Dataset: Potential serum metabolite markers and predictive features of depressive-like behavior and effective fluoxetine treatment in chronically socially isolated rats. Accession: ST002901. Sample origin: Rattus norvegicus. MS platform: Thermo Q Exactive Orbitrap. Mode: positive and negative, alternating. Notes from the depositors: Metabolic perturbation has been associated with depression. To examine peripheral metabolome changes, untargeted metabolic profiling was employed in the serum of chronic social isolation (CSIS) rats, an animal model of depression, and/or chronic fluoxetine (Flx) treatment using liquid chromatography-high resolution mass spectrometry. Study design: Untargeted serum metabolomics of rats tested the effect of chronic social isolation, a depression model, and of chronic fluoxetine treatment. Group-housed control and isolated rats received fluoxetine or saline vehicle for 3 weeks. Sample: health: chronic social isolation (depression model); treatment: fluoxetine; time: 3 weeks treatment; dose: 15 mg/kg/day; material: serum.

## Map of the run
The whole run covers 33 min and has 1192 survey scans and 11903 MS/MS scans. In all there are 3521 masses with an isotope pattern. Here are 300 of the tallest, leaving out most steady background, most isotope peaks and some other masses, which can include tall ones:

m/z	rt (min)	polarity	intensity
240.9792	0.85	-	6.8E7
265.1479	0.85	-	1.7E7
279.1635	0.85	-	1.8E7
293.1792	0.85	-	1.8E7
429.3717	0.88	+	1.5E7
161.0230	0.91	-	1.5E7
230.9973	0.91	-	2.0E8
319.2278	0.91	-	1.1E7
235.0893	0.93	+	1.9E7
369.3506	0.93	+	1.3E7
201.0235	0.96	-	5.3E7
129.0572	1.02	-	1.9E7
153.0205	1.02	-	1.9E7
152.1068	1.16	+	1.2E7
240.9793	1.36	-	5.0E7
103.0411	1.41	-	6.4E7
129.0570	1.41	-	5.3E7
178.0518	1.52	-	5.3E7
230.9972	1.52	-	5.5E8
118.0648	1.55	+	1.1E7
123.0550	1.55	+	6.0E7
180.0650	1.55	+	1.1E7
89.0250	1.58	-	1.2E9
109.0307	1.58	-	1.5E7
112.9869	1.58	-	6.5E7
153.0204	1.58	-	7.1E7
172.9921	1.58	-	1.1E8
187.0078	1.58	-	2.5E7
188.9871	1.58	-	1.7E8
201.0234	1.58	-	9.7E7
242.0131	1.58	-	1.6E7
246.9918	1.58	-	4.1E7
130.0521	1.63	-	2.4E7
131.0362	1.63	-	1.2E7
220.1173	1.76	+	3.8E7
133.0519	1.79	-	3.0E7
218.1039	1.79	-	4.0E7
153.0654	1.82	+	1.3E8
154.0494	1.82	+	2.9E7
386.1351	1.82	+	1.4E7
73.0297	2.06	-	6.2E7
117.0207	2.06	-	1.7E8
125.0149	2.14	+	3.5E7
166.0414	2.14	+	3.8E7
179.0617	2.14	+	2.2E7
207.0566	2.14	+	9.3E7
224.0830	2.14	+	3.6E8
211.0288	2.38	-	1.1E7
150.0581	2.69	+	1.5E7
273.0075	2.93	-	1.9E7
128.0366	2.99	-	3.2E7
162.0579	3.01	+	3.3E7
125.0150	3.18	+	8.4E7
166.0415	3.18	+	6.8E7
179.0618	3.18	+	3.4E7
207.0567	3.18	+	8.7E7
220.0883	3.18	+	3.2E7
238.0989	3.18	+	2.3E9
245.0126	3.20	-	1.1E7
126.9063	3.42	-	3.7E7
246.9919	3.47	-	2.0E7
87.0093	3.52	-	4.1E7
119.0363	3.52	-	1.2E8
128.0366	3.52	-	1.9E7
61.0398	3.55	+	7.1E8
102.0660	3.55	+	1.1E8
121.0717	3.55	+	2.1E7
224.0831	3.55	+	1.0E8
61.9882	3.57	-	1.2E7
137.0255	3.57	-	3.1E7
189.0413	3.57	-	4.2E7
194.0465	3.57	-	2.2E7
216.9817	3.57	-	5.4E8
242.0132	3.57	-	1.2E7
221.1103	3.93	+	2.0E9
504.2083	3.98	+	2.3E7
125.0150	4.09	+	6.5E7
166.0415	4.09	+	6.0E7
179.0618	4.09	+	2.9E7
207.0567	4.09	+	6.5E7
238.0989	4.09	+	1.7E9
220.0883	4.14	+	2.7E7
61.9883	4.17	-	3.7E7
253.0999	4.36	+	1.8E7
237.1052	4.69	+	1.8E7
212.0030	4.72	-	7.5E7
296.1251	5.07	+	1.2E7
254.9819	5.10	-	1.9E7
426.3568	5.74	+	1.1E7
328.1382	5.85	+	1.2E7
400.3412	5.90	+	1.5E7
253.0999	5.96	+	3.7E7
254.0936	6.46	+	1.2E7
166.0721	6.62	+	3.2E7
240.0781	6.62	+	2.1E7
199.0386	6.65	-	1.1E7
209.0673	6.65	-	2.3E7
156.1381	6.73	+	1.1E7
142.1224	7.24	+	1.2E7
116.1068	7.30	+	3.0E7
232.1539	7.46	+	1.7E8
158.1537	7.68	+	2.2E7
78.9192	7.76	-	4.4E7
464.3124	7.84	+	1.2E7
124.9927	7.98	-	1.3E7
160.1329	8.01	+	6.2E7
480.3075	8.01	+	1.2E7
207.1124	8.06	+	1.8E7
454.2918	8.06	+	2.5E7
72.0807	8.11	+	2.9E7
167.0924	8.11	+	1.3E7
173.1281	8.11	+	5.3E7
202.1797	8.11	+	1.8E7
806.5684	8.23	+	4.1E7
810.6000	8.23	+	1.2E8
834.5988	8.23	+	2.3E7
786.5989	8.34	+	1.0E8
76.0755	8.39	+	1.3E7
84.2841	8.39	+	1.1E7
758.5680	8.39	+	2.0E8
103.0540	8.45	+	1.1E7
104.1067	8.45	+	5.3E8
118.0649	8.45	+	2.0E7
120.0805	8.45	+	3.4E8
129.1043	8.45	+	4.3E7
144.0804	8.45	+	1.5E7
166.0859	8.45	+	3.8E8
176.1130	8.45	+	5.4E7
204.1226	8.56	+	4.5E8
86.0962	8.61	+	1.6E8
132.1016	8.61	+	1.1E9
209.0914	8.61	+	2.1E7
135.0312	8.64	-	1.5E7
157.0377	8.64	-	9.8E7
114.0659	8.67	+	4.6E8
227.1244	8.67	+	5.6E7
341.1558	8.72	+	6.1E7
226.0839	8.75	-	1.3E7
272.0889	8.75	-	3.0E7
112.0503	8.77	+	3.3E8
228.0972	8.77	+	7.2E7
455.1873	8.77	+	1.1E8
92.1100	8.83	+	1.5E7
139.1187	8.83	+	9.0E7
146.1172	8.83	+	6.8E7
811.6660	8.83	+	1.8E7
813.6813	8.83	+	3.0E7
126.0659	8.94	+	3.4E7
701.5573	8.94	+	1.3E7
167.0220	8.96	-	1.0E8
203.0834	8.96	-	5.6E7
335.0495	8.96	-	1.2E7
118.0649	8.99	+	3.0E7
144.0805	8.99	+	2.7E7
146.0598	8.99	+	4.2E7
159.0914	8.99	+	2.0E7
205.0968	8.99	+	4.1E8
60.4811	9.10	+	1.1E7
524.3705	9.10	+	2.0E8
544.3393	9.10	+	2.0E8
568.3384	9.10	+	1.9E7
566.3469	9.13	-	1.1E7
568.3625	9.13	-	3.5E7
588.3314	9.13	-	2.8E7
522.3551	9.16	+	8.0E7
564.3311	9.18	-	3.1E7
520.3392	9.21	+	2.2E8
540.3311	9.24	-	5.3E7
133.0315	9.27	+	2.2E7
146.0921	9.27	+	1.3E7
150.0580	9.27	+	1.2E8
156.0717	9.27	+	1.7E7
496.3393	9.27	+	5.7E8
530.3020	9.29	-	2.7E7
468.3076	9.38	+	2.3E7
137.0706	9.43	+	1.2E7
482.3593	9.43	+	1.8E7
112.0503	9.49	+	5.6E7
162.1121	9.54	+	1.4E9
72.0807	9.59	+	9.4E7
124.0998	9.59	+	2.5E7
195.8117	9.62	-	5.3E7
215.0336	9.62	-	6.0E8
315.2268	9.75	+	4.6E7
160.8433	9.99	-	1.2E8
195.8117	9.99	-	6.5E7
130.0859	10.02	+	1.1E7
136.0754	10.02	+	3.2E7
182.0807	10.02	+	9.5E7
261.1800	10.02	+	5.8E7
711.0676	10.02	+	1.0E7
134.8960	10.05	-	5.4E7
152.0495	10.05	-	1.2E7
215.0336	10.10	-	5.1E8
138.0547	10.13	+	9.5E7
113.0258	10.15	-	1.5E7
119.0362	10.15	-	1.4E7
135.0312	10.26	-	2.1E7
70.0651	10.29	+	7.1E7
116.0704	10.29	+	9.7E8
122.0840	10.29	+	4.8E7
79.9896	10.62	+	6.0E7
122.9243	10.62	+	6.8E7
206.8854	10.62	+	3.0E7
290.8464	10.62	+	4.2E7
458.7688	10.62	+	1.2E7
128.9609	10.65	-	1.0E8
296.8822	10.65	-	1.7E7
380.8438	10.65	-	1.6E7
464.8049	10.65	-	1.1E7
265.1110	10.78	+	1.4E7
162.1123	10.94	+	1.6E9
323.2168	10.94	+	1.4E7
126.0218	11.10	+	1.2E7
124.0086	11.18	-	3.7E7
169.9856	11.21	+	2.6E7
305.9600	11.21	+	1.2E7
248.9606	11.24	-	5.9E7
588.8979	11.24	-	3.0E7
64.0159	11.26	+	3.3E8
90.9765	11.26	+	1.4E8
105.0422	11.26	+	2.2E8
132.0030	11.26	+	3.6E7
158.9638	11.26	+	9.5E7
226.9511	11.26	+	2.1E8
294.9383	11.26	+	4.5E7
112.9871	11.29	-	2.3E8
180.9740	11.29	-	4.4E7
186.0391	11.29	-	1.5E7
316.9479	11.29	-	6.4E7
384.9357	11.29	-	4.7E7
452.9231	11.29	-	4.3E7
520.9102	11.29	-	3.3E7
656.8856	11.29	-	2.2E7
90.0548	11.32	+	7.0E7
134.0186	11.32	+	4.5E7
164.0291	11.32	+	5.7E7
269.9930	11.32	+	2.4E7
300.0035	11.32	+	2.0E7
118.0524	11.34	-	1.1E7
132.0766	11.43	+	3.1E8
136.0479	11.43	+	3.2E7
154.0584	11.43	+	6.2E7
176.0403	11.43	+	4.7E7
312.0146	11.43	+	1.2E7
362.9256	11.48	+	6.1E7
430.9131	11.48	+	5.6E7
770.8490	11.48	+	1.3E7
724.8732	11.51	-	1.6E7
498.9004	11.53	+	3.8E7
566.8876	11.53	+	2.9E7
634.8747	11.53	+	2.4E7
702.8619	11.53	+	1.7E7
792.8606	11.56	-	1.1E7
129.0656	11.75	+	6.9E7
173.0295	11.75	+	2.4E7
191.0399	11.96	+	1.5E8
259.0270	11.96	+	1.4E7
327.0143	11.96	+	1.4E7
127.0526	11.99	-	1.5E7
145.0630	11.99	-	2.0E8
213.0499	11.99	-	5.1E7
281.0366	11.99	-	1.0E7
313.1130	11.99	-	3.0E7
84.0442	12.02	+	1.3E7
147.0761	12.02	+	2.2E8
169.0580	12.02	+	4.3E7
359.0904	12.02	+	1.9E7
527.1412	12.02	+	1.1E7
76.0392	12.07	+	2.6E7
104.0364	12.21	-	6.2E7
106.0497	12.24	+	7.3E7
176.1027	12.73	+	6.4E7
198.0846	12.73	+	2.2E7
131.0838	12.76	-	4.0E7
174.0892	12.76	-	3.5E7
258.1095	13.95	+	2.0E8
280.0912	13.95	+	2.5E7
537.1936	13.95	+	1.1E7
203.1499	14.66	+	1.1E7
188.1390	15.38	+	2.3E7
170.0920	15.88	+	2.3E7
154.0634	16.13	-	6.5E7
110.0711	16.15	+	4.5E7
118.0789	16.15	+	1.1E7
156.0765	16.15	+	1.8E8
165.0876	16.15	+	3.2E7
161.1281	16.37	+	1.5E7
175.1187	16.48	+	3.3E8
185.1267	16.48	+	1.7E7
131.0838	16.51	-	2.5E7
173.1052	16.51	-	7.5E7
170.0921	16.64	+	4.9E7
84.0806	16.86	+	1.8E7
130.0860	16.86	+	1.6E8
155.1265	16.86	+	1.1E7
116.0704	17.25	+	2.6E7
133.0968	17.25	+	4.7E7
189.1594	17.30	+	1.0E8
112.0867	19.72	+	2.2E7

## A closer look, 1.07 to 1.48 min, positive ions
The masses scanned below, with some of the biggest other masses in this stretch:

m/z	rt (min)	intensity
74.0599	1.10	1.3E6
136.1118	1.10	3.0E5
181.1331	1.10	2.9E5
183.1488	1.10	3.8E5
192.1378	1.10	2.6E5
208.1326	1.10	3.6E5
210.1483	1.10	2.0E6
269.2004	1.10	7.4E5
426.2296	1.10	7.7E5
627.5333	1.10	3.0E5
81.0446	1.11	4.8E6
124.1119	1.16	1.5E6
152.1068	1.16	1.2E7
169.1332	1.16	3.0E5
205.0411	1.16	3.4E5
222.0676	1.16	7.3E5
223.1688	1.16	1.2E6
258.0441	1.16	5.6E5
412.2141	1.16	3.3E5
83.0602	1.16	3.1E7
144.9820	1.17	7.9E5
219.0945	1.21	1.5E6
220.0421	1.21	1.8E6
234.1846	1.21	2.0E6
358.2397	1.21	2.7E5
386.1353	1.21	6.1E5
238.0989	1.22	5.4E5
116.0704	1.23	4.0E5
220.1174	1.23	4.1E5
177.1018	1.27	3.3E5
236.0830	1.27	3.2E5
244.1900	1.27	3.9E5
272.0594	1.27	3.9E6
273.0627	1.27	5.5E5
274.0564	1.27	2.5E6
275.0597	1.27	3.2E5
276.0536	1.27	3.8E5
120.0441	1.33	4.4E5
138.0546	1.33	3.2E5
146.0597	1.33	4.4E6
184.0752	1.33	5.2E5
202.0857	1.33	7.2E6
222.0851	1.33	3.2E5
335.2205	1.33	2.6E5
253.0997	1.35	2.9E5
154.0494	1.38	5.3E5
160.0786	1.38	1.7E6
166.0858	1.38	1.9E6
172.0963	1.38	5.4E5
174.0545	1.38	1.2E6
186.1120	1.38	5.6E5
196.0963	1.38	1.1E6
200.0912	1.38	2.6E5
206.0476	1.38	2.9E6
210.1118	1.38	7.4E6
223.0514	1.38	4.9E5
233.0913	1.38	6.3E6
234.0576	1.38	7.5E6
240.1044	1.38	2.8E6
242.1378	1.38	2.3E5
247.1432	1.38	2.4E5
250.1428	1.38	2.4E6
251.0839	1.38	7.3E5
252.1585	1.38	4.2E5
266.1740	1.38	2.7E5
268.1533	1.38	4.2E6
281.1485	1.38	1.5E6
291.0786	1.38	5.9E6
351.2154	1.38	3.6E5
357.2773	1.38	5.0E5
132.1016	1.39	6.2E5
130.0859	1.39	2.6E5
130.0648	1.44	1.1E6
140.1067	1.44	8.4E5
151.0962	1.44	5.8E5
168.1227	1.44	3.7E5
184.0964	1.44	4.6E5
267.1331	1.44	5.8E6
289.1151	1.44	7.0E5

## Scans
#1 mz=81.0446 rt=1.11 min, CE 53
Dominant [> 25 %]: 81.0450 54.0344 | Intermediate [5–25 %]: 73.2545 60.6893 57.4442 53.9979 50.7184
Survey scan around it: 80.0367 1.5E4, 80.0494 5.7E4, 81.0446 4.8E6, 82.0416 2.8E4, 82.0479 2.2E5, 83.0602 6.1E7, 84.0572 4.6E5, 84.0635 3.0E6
Likely formula C4H4N2 ([M+H]+, ion C4H5N2+).
Possible structures for C4H4N2 [M+H]+ (probability): Pyrimidine, c1cncnc1 0.29; Pyridazine, c1ccnnc1 0.07; Pyrazine, c1cnccn1 0.07; something else 0.57
Peaks: 81.0450 precursor; 54.0344 C3H4N+

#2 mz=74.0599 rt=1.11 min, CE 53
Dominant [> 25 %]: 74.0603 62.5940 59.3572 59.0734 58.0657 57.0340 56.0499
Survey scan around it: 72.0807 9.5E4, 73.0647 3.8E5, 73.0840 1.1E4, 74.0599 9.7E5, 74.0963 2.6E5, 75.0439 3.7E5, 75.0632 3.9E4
Likely formula C3H7NO ([M+H]+, ion C3H8NO+).

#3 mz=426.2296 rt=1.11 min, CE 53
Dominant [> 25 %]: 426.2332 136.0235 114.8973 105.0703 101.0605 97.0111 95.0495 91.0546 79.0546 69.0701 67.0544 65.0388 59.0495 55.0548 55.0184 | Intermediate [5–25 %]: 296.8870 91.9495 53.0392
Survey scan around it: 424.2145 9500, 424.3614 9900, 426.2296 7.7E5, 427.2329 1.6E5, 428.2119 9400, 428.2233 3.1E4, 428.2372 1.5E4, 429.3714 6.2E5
Candidate ion formulas, none certain: C22H36NO5S+, score 0.71. Assuming C22H36NO5S+: assigned ions: 136.0235 C3H6NO5+, 105.0703 C8H9+, 101.0605 C5H9O2+, 97.0111 C5H5S+, 95.0495 C6H7O+, 91.0546 C7H7+, 79.0546 C6H7+, 69.0701 C5H9+, 67.0544 C5H7+, 65.0388 C5H5+, 59.0495 C3H7O+, 55.0548 C4H7+, 55.0184 C3H3O+, 53.0392 C4H5+.

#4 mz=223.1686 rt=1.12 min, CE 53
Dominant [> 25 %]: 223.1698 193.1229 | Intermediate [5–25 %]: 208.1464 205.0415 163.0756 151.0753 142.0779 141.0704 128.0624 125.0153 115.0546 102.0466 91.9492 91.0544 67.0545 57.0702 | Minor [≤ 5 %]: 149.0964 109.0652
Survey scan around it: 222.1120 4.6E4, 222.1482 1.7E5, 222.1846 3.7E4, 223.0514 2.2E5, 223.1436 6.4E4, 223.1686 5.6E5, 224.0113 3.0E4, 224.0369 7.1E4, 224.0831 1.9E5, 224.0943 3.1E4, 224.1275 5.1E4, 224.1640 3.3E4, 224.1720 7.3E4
Tentative composition C14H23O2+.
Peaks: 223.1698 precursor; 208.1464 C13H20O2+•; 193.1229 C12H17O2+; 151.0753 C9H11O2+; 149.0964 C10H13O+; 115.0546 C9H7+; 109.0652 C7H9O+; 102.0466 C8H6+•; 91.0544 C7H7+; 67.0545 C5H7+; 57.0702 C4H9+

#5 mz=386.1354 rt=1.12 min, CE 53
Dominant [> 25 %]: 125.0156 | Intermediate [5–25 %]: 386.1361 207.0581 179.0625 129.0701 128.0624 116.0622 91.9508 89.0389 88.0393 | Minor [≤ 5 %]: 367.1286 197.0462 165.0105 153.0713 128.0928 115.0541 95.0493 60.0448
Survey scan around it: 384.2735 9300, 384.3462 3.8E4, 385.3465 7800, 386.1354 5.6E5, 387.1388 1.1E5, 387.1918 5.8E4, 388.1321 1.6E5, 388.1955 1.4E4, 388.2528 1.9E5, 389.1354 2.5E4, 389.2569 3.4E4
Candidate ion formulas, none certain: C17H25NO7P+, score 0.33; C18H25ClNO6+, score 0.11.

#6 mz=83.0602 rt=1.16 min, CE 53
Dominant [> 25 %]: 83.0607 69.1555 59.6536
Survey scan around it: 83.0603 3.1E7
Ion formula C4H7N2+; adduct and structure open. A better scan would help confirm this. Much of the strong signal is not assigned to this ion.

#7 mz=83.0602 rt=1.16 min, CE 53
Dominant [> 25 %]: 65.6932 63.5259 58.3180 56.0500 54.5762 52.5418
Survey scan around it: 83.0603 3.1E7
Ion formula C4H7N2+; adduct and structure open. A better scan would help confirm this. Much of the strong signal is not assigned to this ion.

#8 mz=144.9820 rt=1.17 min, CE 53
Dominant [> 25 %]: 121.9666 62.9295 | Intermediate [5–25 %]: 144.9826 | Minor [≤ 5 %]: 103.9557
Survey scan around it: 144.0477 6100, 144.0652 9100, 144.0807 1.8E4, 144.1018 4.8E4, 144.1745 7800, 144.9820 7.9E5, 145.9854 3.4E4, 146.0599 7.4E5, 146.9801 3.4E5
Likely inorganic or metal-containing ion.

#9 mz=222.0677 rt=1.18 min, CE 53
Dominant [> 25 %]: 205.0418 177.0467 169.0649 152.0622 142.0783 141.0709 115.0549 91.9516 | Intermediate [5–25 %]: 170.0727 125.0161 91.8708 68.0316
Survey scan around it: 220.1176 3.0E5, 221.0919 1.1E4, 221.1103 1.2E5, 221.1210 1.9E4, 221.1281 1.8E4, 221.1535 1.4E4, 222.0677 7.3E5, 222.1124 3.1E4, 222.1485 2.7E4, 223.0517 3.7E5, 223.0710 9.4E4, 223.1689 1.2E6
Likely Dehydronorketamine, NC1(c2ccccc2Cl)CCC=CC1=O (C12H12ClNO, [M+H]+). Likely class: Benzene and substituted derivatives.
Possible structures for C12H12ClNO [M+H]+ (probability): Dehydronorketamine, NC1(c2ccccc2Cl)CCC=CC1=O 0.75; something else 0.25
Peaks: 205.0418 C12H10ClO+; 177.0467 C11H10Cl+; 169.0649 C9H12ClN+•; 152.0622 C12H8+•; 142.0783 C11H10+•; 141.0709 C11H9+; 125.0161 C7H6Cl+ chlorobenzyl; 115.0549 C9H7+

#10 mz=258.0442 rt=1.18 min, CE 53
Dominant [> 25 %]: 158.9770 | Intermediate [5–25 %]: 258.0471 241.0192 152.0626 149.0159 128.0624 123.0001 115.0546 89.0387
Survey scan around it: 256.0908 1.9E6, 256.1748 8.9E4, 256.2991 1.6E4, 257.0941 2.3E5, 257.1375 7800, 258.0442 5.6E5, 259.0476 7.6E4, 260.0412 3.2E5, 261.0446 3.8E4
Ion formula C13H14ClKN+; adduct and structure open. Another ion of the same compound would help confirm this. Much of the strong signal is not assigned to this ion.

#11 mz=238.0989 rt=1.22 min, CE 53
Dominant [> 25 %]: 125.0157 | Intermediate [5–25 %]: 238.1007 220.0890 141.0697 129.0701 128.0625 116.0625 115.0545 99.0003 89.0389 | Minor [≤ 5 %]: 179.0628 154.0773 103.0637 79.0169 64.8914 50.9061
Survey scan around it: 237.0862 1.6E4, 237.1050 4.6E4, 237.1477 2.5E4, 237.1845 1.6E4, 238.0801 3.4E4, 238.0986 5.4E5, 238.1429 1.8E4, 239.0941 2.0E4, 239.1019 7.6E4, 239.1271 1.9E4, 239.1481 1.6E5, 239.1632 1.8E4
Likely Ketamine, CNC1(c2ccccc2Cl)CCCCC1=O (C13H16ClNO, [M+H]+). Likely class: Benzene and substituted derivatives.
Possible structures for C13H16ClNO [M+H]+ (probability): Ketamine, CNC1(c2ccccc2Cl)CCCCC1=O 0.83; 1-(2-chlorophenyl)-2-methyliminocyclohexan-1-ol, CN=C1CCCCC1(O)c1ccccc1Cl 0.04; something else 0.13
Peaks: 238.1007 precursor; 220.0890 C13H15ClN+; 179.0628 C11H12Cl+; 141.0697 C11H9+; 129.0701 C10H9+; 128.0625 C10H8+•; 125.0157 C7H6Cl+ chlorobenzyl; 116.0625 C9H8+•; 115.0545 C9H7+; 99.0003 C5H4Cl+; 89.0389 C7H5+

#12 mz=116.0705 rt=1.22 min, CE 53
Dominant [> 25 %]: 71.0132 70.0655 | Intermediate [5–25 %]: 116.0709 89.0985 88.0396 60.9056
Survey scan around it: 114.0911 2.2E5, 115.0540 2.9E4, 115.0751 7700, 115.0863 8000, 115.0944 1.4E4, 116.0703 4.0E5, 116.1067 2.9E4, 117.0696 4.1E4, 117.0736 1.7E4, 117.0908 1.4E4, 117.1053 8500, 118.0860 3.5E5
Likely formula C5H9NO2 ([M+H]+, ion C5H10NO2+). Likely class: Carboxylic acids and derivatives.
Possible structures for C5H9NO2 [M+H]+ (probability): Proline, O=C(O)C1CCCN1 0.41; something else 0.59
Peaks: 116.0709 precursor; 88.0396 C3H6NO2+; 71.0132 C3H3O2+; 70.0655 C4H8N+

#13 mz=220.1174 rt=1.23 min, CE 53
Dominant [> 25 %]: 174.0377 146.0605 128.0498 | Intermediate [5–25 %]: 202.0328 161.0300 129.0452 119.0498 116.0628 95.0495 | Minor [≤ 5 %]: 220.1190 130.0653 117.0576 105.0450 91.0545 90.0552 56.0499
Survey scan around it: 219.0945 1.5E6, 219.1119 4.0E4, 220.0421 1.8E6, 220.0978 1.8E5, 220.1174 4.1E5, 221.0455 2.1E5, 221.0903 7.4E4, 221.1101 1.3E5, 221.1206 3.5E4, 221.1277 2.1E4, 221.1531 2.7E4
Tentative composition C9H18NO5+. The call may need more than this one scan. Much of the strong signal is not assigned to this ion. The spectrum may be mixed.

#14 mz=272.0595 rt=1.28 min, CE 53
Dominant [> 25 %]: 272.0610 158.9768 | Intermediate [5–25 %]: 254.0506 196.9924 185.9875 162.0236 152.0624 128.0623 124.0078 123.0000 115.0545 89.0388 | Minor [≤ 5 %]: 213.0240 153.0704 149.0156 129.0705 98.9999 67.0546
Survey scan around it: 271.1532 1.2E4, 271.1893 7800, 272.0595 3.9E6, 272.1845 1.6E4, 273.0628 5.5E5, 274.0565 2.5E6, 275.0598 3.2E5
Likely formula C13H15Cl2NO ([M+H]+, ion C13H16Cl2NO+). Likely class: Benzene and substituted derivatives.
Possible structures for C13H15Cl2NO [M+H]+ (probability): CNC1(c2cccc(Cl)c2Cl)CCCCC1=O (in silico) 0.09; CNC1(c2ccc(Cl)c(Cl)c2)CCCCC1=O (in silico) 0.05; something else 0.86
Peaks: 272.0610 precursor; 254.0506 C13H14Cl2N+; 213.0240 C11H11Cl2+; 196.9924 C10H7Cl2+; 185.9875 C8H6Cl2N+; 158.9768 C7H5Cl2+; 149.0156 C9H6Cl+; 129.0705 C10H9+; 123.0000 C7H4Cl+; 115.0545 C9H7+; 98.9999 C5H4Cl+; 89.0388 C7H5+; 67.0546 C5H7+

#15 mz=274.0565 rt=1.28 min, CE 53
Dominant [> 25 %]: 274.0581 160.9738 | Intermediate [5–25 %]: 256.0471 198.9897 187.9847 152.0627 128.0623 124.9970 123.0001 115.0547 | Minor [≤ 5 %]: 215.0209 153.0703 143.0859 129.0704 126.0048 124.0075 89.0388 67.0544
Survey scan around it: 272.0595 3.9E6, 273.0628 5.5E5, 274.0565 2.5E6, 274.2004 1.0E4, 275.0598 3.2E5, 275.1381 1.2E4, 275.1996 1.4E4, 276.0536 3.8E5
Tentative composition C13H16Cl2NO+. The selected precursor is its M+2 isotope peak.

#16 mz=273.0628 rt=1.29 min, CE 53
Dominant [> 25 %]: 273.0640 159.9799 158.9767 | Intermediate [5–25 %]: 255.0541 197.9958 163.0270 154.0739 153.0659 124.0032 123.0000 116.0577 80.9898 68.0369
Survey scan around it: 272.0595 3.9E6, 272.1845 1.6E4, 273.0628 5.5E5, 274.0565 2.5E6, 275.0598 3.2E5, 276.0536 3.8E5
Tentative composition C13H16Cl2NO+. The selected precursor is its M+1 isotope peak.

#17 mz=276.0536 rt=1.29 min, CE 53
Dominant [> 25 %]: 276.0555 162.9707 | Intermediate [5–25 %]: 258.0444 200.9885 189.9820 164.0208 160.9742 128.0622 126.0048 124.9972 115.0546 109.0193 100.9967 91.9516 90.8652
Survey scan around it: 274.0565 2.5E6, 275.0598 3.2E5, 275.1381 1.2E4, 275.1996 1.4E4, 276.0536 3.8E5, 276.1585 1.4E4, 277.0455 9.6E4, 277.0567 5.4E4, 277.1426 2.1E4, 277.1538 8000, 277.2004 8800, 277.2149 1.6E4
Tentative composition C13H16ClKNO+. Another ion of the same compound would help confirm this.
Peaks: 276.0555 precursor; 258.0444 C13H14ClKN+; 189.9820 C8H6ClKN+; 162.9707 C7H5ClK+; 128.0622 C10H8+•; 115.0546 C9H7+

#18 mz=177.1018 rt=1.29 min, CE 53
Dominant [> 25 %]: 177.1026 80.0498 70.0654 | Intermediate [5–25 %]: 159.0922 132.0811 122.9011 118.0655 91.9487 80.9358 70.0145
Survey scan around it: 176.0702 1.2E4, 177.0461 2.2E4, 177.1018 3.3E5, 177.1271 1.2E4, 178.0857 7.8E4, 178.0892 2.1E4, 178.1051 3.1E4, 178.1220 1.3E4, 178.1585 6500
Tentatively N-Formylnornicotine, O=CN1CCCC1c1cccnc1 (C10H12N2O, [M+H]+). Likely class: Pyridines and derivatives.
Possible structures for C10H12N2O [M+H]+ (probability): N-Formylnornicotine, O=CN1CCCC1c1cccnc1 0.54; something else 0.46
Peaks: 177.1026 precursor; 159.0922 C10H11N2+; 132.0811 C9H10N+; 118.0655 C8H8N+; 80.0498 C5H6N+; 70.0654 C4H8N+

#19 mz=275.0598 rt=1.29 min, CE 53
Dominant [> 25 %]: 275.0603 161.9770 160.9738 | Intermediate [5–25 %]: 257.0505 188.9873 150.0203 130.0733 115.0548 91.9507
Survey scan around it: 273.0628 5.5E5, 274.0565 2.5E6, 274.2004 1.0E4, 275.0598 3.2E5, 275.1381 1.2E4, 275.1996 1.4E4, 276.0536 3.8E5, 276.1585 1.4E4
Likely inorganic or metal-containing ion.

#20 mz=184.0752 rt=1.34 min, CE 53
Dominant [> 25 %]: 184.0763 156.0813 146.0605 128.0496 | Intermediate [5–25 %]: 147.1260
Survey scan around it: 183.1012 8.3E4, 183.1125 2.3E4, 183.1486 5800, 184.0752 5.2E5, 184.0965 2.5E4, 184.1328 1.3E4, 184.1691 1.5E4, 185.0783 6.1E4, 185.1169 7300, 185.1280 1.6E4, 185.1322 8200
Ion formula C12H10NO+; adduct and structure open.
Peaks: 184.0763 precursor; 156.0813 C11H10N+; 146.0605 C9H8NO+; 128.0496 C9H6N+

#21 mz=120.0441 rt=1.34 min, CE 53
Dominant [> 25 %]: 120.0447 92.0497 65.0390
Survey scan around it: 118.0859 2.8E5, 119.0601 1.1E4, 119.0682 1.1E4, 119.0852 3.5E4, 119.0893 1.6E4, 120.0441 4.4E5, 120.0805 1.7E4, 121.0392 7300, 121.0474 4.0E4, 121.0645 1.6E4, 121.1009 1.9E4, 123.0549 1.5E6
Likely formula C7H5NO ([M+H]+, ion C7H6NO+).
Possible structures for C7H5NO [M+H]+ (probability): Benzoxazole, c1ccc2ocnc2c1 0.14; Anthranil, c1ccc2nocc2c1 0.05; 2-Hydroxybenzonitrile, N#Cc1ccccc1O 0.05; something else 0.76
Peaks: 120.0447 precursor; 92.0497 C6H6N+; 65.0390 C5H5+

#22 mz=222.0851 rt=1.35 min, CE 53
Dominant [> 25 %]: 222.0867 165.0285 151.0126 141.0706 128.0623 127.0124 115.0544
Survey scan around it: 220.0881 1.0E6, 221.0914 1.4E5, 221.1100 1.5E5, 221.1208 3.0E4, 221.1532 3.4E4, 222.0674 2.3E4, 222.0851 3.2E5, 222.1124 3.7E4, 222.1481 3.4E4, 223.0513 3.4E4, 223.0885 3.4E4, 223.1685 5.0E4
Ion formula C13H15ClN+; adduct and structure open. The selected precursor is its M+2 isotope peak.

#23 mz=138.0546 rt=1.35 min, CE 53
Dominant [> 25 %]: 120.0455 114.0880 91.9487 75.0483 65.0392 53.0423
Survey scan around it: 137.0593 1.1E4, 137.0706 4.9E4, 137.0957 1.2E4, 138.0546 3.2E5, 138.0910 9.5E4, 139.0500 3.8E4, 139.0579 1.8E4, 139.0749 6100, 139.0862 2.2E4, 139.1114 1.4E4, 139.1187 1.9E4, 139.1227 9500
Ion formula C7H8NO2+; adduct and structure open. Much of the strong signal is not assigned to this ion.

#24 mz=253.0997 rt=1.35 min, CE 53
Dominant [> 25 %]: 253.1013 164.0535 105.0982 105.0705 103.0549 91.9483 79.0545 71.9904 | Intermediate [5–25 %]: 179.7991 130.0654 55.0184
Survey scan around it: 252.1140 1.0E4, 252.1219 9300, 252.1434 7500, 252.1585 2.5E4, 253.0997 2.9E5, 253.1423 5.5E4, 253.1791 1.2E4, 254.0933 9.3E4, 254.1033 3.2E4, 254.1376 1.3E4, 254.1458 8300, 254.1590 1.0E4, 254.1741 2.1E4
Tentative composition C12H17N2O2S+.
Peaks: 253.1013 precursor; 164.0535 C9H10NS+; 130.0654 C9H8N+; 105.0705 C8H9+; 103.0549 C8H7+; 79.0545 C6H7+; 71.9904 C2H2NS+; 55.0184 C3H3O+

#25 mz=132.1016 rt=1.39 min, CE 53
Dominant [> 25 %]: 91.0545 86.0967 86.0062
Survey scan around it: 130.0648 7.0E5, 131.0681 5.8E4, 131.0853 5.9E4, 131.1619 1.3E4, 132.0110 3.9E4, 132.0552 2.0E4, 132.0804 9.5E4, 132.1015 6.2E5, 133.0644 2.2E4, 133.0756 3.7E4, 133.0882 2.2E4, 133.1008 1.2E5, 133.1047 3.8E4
Likely formula C6H13NO2 ([M+H]+, ion C6H14NO2+). Likely class: Carboxylic acids and derivatives.
Possible structures for C6H13NO2 [M+H]+ (probability): Leucine, CC(C)CC(N)C(=O)O 0.27; Isoleucine, CCC(C)C(N)C(=O)O 0.05; something else 0.68
Peaks: 86.0967 C5H12N+

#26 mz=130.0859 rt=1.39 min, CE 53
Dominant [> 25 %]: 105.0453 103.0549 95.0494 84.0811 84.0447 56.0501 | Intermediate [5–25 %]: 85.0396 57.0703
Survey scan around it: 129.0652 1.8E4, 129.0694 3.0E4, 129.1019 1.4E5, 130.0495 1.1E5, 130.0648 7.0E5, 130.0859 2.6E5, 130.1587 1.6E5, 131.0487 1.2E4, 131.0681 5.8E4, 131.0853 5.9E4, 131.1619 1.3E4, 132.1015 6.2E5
Likely formula C6H11NO2 ([M+H]+, ion C6H12NO2+). The spectrum may be mixed.
Peaks: 95.0494 C6H7O+; 84.0811 C5H10N+; 84.0447 C4H6NO+; 57.0703 C4H9+; 56.0501 C3H6N+

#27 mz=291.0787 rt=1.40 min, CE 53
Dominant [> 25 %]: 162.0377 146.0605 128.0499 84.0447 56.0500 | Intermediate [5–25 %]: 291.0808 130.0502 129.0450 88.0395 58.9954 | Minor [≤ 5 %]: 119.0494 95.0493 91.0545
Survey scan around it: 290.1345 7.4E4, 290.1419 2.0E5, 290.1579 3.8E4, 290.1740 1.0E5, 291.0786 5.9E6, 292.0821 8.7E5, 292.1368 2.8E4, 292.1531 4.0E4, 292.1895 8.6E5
Candidate ion formulas, none certain: C14H15N2O3S+, score 0.66. If right, neutral C14H14N2O3S, [M+H]+. Assuming C14H15N2O3S+: fragments: 162.0377 C9H8NS+, 146.0605 C9H8NO+, 130.0502 C5H8NO3+, 129.0450 C8H5N2+, 128.0499 C9H6N+, 95.0493 C6H7O+, 88.0395 C3H6NO2+, 84.0447 C4H6NO+, 58.9954 C2H3S+, 56.0500 C3H6N+. Precursor loses C5H7NO3 to 162.0377.

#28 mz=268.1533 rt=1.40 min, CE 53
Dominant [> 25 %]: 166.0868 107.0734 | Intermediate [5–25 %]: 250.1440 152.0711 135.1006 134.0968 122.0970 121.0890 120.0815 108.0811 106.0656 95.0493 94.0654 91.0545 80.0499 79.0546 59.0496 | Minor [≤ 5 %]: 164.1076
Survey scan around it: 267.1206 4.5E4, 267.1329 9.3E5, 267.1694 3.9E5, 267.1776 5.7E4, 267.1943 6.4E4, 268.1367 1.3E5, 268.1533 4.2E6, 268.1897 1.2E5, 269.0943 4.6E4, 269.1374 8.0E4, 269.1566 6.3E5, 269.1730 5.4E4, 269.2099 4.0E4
Formula C14H21NO4 ([M+H]+), rings plus double bonds: 5. No structure assigned.
Peaks: 250.1440 C14H20NO3+; 166.0868 C9H12NO2+; 164.1076 C10H14NO+; 152.0711 C8H10NO2+; 134.0968 C9H12N+; 122.0970 C8H12N+; 121.0890 C8H11N+•; 120.0815 C8H10N+; 108.0811 C7H10N+; 107.0734 C7H9N+•; 106.0656 C7H8N+; 95.0493 C6H7O+; 94.0654 C6H8N+; 91.0545 C7H7+; 80.0499 C5H6N+; 79.0546 C6H7+; 59.0496 C3H7O+

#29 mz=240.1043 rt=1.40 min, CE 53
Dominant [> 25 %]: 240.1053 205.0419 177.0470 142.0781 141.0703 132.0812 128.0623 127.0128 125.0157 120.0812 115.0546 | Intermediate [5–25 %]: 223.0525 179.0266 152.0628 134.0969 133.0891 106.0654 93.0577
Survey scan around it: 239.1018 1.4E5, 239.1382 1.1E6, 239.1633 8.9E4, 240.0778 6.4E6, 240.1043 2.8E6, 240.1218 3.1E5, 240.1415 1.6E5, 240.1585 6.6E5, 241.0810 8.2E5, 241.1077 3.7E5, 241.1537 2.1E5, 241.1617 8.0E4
Candidate ion formulas, none certain: C12H18NO2S+, score 0.14. The spectrum may be mixed.

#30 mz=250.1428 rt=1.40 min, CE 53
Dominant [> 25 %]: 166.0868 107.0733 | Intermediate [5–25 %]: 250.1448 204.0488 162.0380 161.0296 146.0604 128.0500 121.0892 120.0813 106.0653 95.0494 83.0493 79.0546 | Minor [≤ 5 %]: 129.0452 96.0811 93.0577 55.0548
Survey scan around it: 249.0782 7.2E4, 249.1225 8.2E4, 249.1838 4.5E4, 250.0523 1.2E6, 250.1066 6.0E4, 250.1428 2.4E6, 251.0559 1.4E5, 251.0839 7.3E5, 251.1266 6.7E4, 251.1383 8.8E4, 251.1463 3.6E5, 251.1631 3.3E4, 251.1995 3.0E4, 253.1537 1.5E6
Appears at about the same time as scan 28, and the two masses fit one molecule, C14H21NO4, as [M+H]+ there and [M+H-H2O]+ here. Going by this scan only: Candidate ion formulas, none certain: C14H20NO3+, score 0.72. If right, neutral C14H19NO3, [M+H]+. Assuming C14H20NO3+: fragment formulas: 166.0868 C9H12NO2+, 146.0604 C9H8NO+, 128.0500 C9H6N+, 120.0813 C8H10N+, 106.0653 C7H8N+, 95.0494 C6H7O+, 83.0493 C5H7O+, 79.0546 C6H7+, 55.0548 C4H7+.

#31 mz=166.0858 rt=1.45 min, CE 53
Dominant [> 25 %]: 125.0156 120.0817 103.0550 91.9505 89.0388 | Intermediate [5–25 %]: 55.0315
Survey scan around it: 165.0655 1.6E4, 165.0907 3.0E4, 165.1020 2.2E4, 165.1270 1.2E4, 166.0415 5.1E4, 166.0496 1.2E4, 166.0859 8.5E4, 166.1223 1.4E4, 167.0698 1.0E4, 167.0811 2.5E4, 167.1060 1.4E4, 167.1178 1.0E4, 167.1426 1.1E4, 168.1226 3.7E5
Ion formula C9H12NO2+; adduct and structure open. Much of the strong signal is not assigned to this ion.

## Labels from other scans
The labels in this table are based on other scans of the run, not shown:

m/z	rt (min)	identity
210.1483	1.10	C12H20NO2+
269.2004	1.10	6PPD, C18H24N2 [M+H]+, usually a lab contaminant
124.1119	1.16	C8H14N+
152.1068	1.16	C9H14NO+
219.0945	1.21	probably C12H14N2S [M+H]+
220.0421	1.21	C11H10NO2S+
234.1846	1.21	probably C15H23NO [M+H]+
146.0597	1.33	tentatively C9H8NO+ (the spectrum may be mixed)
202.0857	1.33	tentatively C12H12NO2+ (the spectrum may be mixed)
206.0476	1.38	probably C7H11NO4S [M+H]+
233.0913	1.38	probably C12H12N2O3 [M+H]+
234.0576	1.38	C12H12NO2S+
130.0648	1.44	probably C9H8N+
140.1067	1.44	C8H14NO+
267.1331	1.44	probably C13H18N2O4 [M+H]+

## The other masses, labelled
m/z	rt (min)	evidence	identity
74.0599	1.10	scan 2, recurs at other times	probably C3H7NO [M+H]+ (perhaps background, or a peak's tail)
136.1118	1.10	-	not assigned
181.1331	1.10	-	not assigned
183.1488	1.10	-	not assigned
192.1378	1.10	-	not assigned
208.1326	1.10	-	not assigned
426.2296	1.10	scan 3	not assigned
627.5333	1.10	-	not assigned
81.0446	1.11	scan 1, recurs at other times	probably C4H4N2 [M+H]+ (perhaps background, or a peak's tail)
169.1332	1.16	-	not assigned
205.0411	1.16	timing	probably [M+H-NH3]+ of the molecule that gives 222.0676 (likely Dehydronorketamine)
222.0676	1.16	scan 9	likely Dehydronorketamine, C12H12ClNO [M+H]+
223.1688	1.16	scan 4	tentatively C14H23O2+
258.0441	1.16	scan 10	probably C13H14ClKN+ (the spectrum may be mixed)
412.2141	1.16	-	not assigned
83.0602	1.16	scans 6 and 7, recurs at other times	probably C4H7N2+ (the spectrum may be mixed) (perhaps background, or a peak's tail)
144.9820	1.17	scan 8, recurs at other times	probably an inorganic or metal-containing ion (perhaps background, or a peak's tail)
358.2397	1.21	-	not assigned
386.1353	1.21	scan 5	not assigned
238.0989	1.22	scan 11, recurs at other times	likely Ketamine, C13H16ClNO [M+H]+ (perhaps background, or a peak's tail)
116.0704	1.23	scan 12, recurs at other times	probably C5H9NO2 [M+H]+ (perhaps background, or a peak's tail)
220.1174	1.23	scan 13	tentatively C9H18NO5+ (the spectrum may be mixed)
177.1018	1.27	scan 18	tentatively N-Formylnornicotine, C10H12N2O [M+H]+
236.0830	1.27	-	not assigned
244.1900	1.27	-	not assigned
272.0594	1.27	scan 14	probably C13H15Cl2NO [M+H]+
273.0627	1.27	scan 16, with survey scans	probably an isotope peak of 272.0594
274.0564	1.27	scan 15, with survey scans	probably an isotope peak of 272.0594
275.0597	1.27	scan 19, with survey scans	probably an isotope peak of 272.0594
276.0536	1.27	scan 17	tentatively C13H16ClKNO+
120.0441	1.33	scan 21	probably C7H5NO [M+H]+
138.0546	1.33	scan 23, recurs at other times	probably C7H8NO2+ (the spectrum may be mixed) (perhaps background, or a peak's tail)
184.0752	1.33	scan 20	C12H10NO+
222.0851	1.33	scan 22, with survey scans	probably an isotope peak of 220.0881
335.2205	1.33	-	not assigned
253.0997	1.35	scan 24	tentatively C12H17N2O2S+
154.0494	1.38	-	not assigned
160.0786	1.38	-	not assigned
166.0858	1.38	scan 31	probably C9H12NO2+ (the spectrum may be mixed)
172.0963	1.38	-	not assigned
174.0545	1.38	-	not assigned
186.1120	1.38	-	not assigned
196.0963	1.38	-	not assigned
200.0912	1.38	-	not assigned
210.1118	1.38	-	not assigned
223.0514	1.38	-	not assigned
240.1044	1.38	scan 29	not assigned
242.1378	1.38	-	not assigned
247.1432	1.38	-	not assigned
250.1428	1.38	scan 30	not assigned
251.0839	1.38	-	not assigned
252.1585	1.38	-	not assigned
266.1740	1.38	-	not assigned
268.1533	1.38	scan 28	probably C14H21NO4 [M+H]+
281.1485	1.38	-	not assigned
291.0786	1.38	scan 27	not assigned
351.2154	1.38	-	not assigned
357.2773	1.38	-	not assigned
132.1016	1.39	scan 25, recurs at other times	probably C6H13NO2 [M+H]+ (perhaps background, or a peak's tail)
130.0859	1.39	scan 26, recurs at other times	probably C6H11NO2 [M+H]+ (the spectrum may be mixed) (perhaps background, or a peak's tail)
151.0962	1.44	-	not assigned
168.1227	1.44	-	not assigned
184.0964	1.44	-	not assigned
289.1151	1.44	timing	probably [M+Na]+ of the molecule that gives 267.1331 (C13H18N2O4)

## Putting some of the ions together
- At 1.16 min, 2 masses probably come from one molecule, likely Dehydronorketamine (C12H12ClNO): 222.0676 [M+H]+ and 205.0411 [M+H-NH3]+.
- At 1.44 min, 2 masses probably come from one molecule, C13H18N2O4: 267.1331 [M+H]+ and 289.1151 [M+Na]+.